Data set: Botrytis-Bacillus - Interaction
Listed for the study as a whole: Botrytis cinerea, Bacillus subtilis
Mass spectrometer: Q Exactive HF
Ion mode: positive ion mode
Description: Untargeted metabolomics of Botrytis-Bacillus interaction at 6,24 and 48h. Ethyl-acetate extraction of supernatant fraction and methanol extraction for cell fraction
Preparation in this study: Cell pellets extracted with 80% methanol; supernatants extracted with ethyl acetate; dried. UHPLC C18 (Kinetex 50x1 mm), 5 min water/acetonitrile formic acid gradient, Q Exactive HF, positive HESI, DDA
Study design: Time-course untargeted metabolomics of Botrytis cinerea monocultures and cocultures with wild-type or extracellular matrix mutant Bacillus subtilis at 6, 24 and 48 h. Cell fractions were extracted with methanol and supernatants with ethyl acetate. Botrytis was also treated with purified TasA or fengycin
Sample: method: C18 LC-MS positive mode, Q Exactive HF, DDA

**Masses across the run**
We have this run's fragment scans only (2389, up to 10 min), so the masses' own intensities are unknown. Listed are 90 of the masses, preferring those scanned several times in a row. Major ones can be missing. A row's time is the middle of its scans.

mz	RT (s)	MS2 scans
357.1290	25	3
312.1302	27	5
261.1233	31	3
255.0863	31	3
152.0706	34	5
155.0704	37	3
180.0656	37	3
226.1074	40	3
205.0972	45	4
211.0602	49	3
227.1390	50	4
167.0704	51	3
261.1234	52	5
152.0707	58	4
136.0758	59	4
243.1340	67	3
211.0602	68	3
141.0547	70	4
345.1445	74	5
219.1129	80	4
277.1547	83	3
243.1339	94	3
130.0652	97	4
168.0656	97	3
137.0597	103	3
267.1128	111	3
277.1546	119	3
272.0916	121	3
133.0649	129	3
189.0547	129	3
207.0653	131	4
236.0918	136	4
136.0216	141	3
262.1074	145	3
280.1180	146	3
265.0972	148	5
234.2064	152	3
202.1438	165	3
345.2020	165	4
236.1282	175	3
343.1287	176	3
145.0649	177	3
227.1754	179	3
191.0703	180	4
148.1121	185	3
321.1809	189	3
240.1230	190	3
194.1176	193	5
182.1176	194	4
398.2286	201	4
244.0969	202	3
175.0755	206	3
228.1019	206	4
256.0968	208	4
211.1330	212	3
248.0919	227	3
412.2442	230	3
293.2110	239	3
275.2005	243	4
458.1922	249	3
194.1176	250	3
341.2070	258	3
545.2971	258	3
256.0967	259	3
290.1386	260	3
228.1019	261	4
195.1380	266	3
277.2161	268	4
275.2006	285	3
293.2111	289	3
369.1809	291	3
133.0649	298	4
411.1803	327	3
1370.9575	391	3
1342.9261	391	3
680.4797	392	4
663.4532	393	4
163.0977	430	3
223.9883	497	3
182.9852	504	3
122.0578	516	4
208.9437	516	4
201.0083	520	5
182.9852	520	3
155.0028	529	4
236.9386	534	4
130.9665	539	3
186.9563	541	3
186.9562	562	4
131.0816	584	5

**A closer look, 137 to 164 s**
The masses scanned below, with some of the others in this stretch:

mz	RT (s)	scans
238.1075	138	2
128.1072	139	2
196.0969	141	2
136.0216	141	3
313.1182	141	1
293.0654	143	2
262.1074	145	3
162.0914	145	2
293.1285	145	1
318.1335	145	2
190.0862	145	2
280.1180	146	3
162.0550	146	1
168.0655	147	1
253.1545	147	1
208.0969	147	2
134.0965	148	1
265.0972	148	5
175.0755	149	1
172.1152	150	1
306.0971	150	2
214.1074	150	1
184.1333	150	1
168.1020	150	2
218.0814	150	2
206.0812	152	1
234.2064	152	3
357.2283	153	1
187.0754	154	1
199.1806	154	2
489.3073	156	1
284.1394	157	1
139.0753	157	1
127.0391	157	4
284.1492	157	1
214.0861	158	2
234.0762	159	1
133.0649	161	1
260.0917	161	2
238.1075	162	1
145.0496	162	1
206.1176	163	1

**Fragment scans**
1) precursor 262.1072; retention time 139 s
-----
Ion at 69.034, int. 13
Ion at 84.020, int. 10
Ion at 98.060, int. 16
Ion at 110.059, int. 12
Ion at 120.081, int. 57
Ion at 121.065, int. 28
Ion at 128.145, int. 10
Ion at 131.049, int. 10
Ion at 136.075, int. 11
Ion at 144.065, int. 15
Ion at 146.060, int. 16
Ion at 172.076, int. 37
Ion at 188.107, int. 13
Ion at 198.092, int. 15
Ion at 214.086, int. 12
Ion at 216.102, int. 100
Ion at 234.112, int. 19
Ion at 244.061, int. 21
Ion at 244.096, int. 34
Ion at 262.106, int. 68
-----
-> The ion is C14H16NO4+.
Peaks:
69.034 C4H5O+
98.060 C5H8NO+
120.081 C8H10N+
121.065 C8H9O+
131.049 C9H7O+
136.075 C8H10NO+
144.065 C6H10NO3+
146.060 C9H8NO+
172.076 C11H10NO+ loss of C3H6O3
188.107 C12H14NO+ loss of C2H2O3
198.092 C13H12NO+ loss of CH2O2 + H2O
214.086 C13H12NO2+ loss of CH4O2
216.102 C13H14NO2+ loss of CH2O2
244.096 C14H14NO3+ loss of H2O
262.106 precursor

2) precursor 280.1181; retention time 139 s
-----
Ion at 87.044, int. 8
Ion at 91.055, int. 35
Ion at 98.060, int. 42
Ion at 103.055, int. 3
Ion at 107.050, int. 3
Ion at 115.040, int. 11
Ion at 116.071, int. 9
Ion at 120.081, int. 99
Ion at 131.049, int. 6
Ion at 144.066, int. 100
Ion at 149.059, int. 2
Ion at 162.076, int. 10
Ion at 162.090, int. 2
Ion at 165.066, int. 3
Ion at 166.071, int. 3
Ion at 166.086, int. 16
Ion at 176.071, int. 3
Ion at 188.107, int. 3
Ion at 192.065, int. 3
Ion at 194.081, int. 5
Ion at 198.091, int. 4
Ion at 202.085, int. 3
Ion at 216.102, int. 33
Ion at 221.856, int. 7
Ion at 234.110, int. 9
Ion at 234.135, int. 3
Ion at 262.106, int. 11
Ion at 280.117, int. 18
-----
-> Ion C14H18NO5+, likely [M+H]+ of C14H17NO5; structure open. Class: Carboxylic acids and derivatives.
Possible structures for C14H17NO5 [M+H]+ (probability):
2-[(2-phenylacetyl)amino]hexanedioic acid, O=C(O)CCCC(NC(=O)Cc1ccccc1)C(=O)O, p=17%
5-[[(1S)-1-carboxy-2-phenylethyl]amino]-5-oxopentanoic acid, O=C(O)CCCC(=O)NC(Cc1ccccc1)C(=O)O, p=3%
other, p=80%
Peaks:
87.044 C4H7O2+
91.055 C7H7+
98.060 C5H8NO+
115.040 C5H7O3+
116.071 C5H10NO2+
120.081 C8H10N+
131.049 C9H7O+
144.066 C6H10NO3+
162.076 C6H12NO4+
166.086 C9H12NO2+
194.081 C10H12NO3+ loss of C4H6O2
198.091 C13H12NO+
216.102 C13H14NO2+ loss of CH2O2 + H2O
280.117 precursor

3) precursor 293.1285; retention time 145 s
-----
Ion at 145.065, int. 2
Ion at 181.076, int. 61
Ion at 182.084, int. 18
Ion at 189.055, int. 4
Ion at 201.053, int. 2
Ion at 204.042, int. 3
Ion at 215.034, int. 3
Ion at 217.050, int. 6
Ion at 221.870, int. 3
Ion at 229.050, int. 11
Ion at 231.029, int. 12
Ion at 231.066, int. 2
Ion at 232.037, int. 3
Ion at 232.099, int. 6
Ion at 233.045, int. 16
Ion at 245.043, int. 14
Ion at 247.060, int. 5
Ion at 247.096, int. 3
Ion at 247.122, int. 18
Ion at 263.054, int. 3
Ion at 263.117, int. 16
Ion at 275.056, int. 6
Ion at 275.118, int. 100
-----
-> The ion is C18H17N2O2+.
Peaks:
181.076 C12H9N2+
182.084 C12H10N2+•
275.118 C18H15N2O+ loss of H2O

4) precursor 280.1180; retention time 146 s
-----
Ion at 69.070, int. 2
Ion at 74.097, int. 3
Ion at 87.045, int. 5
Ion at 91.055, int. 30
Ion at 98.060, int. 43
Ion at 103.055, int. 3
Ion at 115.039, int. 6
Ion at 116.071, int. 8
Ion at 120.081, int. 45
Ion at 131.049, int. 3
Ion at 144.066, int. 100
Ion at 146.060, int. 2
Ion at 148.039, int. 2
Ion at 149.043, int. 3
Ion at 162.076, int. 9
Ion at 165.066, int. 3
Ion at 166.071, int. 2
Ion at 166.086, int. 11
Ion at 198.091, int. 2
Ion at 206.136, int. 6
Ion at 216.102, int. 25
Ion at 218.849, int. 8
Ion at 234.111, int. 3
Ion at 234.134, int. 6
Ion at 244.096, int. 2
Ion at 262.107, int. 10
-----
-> Ion C14H18NO5+, likely [M+H]+ of C14H17NO5; structure open. Class: Carboxylic acids and derivatives.
Possible structures for C14H17NO5 [M+H]+ (probability):
2-[(2-phenylacetyl)amino]hexanedioic acid, O=C(O)CCCC(NC(=O)Cc1ccccc1)C(=O)O, p=17%
5-[[(1S)-1-carboxy-2-phenylethyl]amino]-5-oxopentanoic acid, O=C(O)CCCC(=O)NC(Cc1ccccc1)C(=O)O, p=3%
other, p=80%
Peaks:
87.045 C4H7O2+
91.055 C7H7+
98.060 C5H8NO+
115.039 C5H7O3+
116.071 C5H10NO2+
120.081 C8H10N+
144.066 C6H10NO3+
162.076 C6H12NO4+
166.086 C9H12NO2+
216.102 C13H14NO2+ loss of CH2O2 + H2O

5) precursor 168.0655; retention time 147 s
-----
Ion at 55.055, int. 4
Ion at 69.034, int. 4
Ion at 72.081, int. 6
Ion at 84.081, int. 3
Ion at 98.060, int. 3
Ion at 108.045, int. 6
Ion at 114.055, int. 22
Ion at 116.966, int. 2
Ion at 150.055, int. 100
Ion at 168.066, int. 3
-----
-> Ion C8H10NO3+, likely [M+H]+ of C8H9NO3; structure open.
Possible structures for C8H9NO3 [M+H]+ (probability):
3-(5-hydroxy-2-pyridinyl)propanoic acid, O=C(O)CCc1ccc(O)cn1, p=6%
3-(5-formyl-1H-pyrrol-3-yl)propanoic acid, O=Cc1cc(CCC(=O)O)c[nH]1, p=5%
3-(3-hydroxy-2-pyridinyl)propanoic acid, O=C(O)CCc1ncccc1O, p=4%
3-(5-formyl-1H-pyrrol-2-yl)propanoic acid, O=Cc1ccc(CCC(=O)O)[nH]1, p=3%
other, p=82%
Peaks:
55.055 C4H7+
108.045 C6H6NO+ loss of C2H4O2
114.055 C5H8NO2+ loss of C3H2O
150.055 C8H8NO2+ loss of H2O
168.066 precursor

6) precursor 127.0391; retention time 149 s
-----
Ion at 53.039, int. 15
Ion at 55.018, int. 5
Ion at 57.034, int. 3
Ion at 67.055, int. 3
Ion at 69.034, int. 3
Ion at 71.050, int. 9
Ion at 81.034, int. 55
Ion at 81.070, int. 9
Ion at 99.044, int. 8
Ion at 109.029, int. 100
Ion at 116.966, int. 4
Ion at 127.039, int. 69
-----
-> The ion is C6H7O3+.
Peaks:
53.039 C4H5+ loss of C2H2O3
55.018 C3H3O+ loss of C3H4O2
71.050 C4H7O+ loss of C2O2
81.034 C5H5O+ loss of CH2O2
99.044 C5H7O2+ loss of CO
109.029 C6H5O2+ loss of H2O
127.039 precursor

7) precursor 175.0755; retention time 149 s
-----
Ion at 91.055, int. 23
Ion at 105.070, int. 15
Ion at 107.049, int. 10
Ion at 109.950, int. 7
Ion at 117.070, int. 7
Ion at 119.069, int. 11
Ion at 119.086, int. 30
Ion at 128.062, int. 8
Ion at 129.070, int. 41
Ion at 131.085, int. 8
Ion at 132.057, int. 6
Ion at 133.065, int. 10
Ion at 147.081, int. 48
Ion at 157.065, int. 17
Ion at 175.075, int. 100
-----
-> The ion is C11H11O2+.
Peaks:
91.055 C7H7+ loss of C4H4O2
105.070 C8H9+ loss of C3H2O2
107.049 C7H7O+ loss of C4H4O
117.070 C9H9+ loss of C2H2O2
119.086 C9H11+ loss of C2O2
128.062 C10H8+•
129.070 C10H9+ loss of CH2O2
131.085 C10H11+ loss of CO2
132.057 C9H8O+•
133.065 C9H9O+ loss of C2H2O
147.081 C10H11O+ loss of CO
157.065 C11H9O+ loss of H2O
175.075 precursor

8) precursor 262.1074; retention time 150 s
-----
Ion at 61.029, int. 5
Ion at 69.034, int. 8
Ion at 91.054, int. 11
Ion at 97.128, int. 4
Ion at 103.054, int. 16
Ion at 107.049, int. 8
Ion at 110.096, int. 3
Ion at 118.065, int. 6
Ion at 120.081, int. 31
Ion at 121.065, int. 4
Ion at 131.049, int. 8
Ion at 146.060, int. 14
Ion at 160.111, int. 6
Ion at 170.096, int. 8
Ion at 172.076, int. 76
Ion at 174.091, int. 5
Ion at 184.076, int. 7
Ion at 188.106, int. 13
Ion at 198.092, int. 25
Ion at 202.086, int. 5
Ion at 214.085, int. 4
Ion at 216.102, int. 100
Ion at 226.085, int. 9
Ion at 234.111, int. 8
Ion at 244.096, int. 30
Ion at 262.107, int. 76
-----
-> Elutes with scan 2, and together they fit one molecule, C14H17NO5, as [M+H]+ there and [M+H-H2O]+ here. That would make the ion C14H16NO4+.
Peaks:
61.029 C2H5O2+
69.034 C4H5O+
91.054 C7H7+
103.054 C8H7+
107.049 C7H7O+
118.065 C8H8N+
120.081 C8H10N+
121.065 C8H9O+
131.049 C9H7O+
146.060 C9H8NO+
160.111 C11H14N+
172.076 C11H10NO+ loss of C3H6O3
174.091 C11H12NO+ loss of C3H4O3
184.076 C12H10NO+ loss of C2H6O3
188.106 C12H14NO+ loss of C2H2O3
198.092 C13H12NO+ loss of CH2O2 + H2O
202.086 C12H12NO2+ loss of C2H4O2
216.102 C13H14NO2+ loss of CH2O2
262.107 precursor

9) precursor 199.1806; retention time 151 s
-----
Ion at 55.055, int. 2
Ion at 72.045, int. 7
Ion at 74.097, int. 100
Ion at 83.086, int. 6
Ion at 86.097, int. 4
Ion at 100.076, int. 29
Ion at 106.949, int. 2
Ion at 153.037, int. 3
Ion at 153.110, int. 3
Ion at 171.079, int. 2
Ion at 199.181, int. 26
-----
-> Ion C11H23N2O+, likely [M+H]+ of C11H22N2O; structure open. Class: Organic carbonic acids and derivatives.
Possible structures for C11H22N2O [M+H]+ (probability):
3-cyclohexyl-1,1-diethylurea, CCN(CC)C(=O)NC1CCCCC1, p=20%
other, p=80%
Peaks:
72.045 C3H6NO+
74.097 C4H12N+
83.086 C6H11+
86.097 C5H12N+
100.076 C5H10NO+ loss of C6H13N
199.181 precursor

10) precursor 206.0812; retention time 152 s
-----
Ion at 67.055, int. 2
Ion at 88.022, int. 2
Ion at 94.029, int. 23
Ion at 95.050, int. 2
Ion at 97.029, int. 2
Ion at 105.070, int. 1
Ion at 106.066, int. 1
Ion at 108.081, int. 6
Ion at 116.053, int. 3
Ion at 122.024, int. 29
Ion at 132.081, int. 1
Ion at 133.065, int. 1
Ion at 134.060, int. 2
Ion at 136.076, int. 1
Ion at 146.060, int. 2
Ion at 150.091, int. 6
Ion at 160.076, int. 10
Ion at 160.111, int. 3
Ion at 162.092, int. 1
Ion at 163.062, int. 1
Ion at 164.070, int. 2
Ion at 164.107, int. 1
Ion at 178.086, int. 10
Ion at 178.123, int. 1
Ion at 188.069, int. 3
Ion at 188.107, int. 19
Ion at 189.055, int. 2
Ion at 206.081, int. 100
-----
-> The ion is C11H12NO3+.
Peaks:
67.055 C5H7+
94.029 C5H4NO+
95.050 C6H7O+
97.029 C5H5O2+
106.066 C7H8N+
108.081 C7H10N+ loss of C4H2O3
122.024 C6H4NO2+ loss of C5H8O
132.081 C9H10N+ loss of C2H2O3
134.060 C8H8NO+ loss of C3H4O2
136.076 C8H10NO+ loss of C3H2O2
146.060 C9H8NO+ loss of C2H4O2
150.091 C9H12NO+ loss of C2O2
160.076 C10H10NO+ loss of CH2O2
162.092 C10H12NO+ loss of CO2
164.070 C9H10NO2+ loss of C2H2O
178.086 C10H12NO2+ loss of CO
189.055 C11H9O3+ loss of NH3
206.081 precursor

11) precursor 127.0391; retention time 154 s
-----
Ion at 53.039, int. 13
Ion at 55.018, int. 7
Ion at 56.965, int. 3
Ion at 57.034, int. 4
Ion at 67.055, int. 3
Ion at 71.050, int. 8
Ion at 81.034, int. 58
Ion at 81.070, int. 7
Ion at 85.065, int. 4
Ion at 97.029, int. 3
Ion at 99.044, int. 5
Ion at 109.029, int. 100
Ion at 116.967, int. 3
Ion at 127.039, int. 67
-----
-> The ion is C6H7O3+.
Peaks:
53.039 C4H5+ loss of C2H2O3
55.018 C3H3O+ loss of C3H4O2
71.050 C4H7O+ loss of C2O2
81.034 C5H5O+ loss of CH2O2
99.044 C5H7O2+ loss of CO
109.029 C6H5O2+ loss of H2O
127.039 precursor

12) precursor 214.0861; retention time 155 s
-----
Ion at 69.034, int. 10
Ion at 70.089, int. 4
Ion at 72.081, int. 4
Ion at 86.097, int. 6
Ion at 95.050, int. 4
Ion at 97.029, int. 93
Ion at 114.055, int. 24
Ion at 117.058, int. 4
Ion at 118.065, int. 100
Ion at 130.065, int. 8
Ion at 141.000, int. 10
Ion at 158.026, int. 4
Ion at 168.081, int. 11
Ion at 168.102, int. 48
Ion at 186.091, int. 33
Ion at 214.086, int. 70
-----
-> The ion is C13H12NO2+. Possibly formed in the source.
Peaks:
69.034 C4H5O+
95.050 C6H7O+
97.029 C5H5O2+
114.055 C5H8NO2+
118.065 C8H8N+ loss of C5H4O2
130.065 C9H8N+ loss of C4H4O2
168.081 C12H10N+ loss of CH2O2
186.091 C12H12NO+ loss of CO
214.086 precursor

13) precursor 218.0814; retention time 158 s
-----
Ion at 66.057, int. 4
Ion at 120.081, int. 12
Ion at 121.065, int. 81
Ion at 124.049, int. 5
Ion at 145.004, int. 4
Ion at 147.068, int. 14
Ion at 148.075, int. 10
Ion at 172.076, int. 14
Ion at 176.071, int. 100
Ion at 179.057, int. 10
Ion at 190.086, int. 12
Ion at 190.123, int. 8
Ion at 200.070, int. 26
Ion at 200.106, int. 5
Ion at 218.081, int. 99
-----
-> The ion is C12H12NO3+.
Peaks:
120.081 C8H10N+ loss of C4H2O3
121.065 C8H9O+ loss of C4H3NO2
147.068 C9H9NO+•
148.075 C9H10NO+ loss of C3H2O2
172.076 C11H10NO+ loss of CH2O2
176.071 C10H10NO2+ loss of C2H2O
179.057 C9H9NO3+•
190.086 C11H12NO2+ loss of CO
218.081 precursor

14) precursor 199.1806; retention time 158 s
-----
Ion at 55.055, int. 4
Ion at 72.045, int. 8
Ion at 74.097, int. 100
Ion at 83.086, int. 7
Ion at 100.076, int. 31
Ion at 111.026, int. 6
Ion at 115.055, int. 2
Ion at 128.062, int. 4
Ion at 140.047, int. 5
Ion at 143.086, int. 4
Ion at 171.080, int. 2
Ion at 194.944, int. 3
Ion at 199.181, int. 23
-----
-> Ion C11H23N2O+, likely [M+H]+ of C11H22N2O; structure open. Class: Organic carbonic acids and derivatives.
Possible structures for C11H22N2O [M+H]+ (probability):
3-cyclohexyl-1,1-diethylurea, CCN(CC)C(=O)NC1CCCCC1, p=20%
other, p=80%
Peaks:
55.055 C4H7+
72.045 C3H6NO+
74.097 C4H12N+
83.086 C6H11+
100.076 C5H10NO+ loss of C6H13N
199.181 precursor

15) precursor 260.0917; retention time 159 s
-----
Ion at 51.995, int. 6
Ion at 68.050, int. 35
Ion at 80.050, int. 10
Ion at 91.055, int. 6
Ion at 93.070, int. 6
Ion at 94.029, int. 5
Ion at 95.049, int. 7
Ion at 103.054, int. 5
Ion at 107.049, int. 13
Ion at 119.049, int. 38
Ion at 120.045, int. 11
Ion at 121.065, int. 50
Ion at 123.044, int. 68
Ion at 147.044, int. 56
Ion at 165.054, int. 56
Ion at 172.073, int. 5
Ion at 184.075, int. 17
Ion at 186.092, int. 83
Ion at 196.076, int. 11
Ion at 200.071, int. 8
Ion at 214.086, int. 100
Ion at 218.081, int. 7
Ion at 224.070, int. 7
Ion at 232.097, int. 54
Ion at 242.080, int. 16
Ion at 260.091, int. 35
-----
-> Ion C14H14NO4+, likely [M+H]+ of C14H13NO4; structure open.
Possible structures for C14H13NO4 [M+H]+ (probability):
O=Cc1cccn1C(Cc1ccc(O)cc1)C(=O)O (in silico), p=19%
other, p=81%
Peaks:
68.050 C4H6N+
80.050 C5H6N+
91.055 C7H7+
93.070 C7H9+
94.029 C5H4NO+
95.049 C6H7O+
103.054 C8H7+
107.049 C7H7O+
119.049 C8H7O+
120.045 C7H6NO+
121.065 C8H9O+
123.044 C7H7O2+
147.044 C9H7O2+
165.054 C9H9O3+ loss of C5H5NO
184.075 C12H10NO+ loss of C2H4O3
186.092 C12H12NO+ loss of C2H2O3
196.076 C13H10NO+ loss of CH2O2 + H2O
200.071 C12H10NO2+ loss of C2H4O2
214.086 C13H12NO2+ loss of CH2O2
218.081 C12H12NO3+ loss of C2H2O
232.097 C13H14NO3+ loss of CO
260.091 precursor

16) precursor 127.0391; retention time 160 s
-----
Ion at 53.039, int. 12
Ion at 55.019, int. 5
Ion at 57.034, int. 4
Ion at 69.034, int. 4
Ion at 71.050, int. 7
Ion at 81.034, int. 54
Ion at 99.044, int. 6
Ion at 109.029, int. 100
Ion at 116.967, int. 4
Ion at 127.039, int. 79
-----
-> The ion is C6H7O3+.
Peaks:
53.039 C4H5+ loss of C2H2O3
55.019 C3H3O+ loss of C3H4O2
69.034 C4H5O+ loss of C2H2O2
71.050 C4H7O+ loss of C2O2
81.034 C5H5O+ loss of CH2O2
99.044 C5H7O2+ loss of CO
109.029 C6H5O2+ loss of H2O
127.039 precursor

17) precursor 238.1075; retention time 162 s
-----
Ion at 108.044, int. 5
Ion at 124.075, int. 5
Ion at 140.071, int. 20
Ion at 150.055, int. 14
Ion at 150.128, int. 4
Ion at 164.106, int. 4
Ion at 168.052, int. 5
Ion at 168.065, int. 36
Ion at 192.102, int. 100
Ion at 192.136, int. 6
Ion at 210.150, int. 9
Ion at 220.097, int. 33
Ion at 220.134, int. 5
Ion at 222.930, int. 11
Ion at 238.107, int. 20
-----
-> Ion C12H16NO4+, likely [M+H]+ of C12H15NO4; structure open.
Peaks:
108.044 C6H6NO+
124.075 C7H10NO+
140.071 C7H10NO2+ loss of C5H6O2
150.055 C8H8NO2+ loss of C4H8O2
168.065 C8H10NO3+ loss of C4H6O
192.102 C11H14NO2+ loss of CH2O2
220.097 C12H14NO3+ loss of H2O
238.107 precursor

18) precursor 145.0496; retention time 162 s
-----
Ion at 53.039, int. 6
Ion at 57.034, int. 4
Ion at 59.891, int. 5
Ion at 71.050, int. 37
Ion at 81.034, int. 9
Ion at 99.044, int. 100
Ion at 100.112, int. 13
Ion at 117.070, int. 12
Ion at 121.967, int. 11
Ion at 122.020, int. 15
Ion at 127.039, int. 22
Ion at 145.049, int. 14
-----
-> The ion is C6H9O4+. Possibly formed in the source.
Peaks:
53.039 C4H5+ loss of C2H4O4
57.034 C3H5O+ loss of C3H4O3
71.050 C4H7O+ loss of C2H2O3
81.034 C5H5O+ loss of CH2O2 + H2O
99.044 C5H7O2+ loss of CH2O2
127.039 C6H7O3+ loss of H2O
145.049 precursor

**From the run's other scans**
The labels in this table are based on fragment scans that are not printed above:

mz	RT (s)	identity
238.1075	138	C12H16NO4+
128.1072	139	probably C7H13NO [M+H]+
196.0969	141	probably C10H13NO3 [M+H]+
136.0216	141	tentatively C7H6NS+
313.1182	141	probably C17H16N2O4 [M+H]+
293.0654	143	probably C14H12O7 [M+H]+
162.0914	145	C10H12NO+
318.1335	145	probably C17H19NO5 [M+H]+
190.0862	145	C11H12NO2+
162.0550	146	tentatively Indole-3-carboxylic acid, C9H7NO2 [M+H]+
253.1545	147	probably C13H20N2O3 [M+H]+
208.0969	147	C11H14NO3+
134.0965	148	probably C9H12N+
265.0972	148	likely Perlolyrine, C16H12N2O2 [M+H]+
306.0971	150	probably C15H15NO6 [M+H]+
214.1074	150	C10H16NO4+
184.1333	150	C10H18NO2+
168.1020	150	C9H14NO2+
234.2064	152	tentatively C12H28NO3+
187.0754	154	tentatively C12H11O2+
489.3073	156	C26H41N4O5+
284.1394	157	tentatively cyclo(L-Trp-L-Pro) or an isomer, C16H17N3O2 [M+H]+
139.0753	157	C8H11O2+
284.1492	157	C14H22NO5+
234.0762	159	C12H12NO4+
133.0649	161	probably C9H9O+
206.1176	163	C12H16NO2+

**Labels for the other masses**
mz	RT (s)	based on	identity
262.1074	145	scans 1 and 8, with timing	probably [M+H-H2O]+ of the molecule that gives 280.1180 (C14H17NO5)
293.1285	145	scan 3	C18H17N2O2+
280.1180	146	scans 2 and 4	probably C14H17NO5 [M+H]+
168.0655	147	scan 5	probably C8H9NO3 [M+H]+
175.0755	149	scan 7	C11H11O2+
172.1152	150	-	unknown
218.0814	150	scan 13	C12H12NO3+
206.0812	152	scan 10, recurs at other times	C11H12NO3+ (perhaps background, or a peak's tail)
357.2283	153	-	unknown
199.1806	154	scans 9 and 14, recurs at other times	probably C11H22N2O [M+H]+ (perhaps background, or a peak's tail)
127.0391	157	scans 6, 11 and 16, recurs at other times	C6H7O3+ (perhaps background, or a peak's tail)
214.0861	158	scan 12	C13H12NO2+
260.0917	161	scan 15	probably C14H13NO4 [M+H]+
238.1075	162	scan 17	probably C12H15NO4 [M+H]+
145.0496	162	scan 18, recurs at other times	C6H9O4+ (perhaps background, or a peak's tail)

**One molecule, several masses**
- At 146 s, 2 masses probably come from one molecule, C14H17NO5: 280.1180 [M+H]+ and 262.1074 [M+H-H2O]+.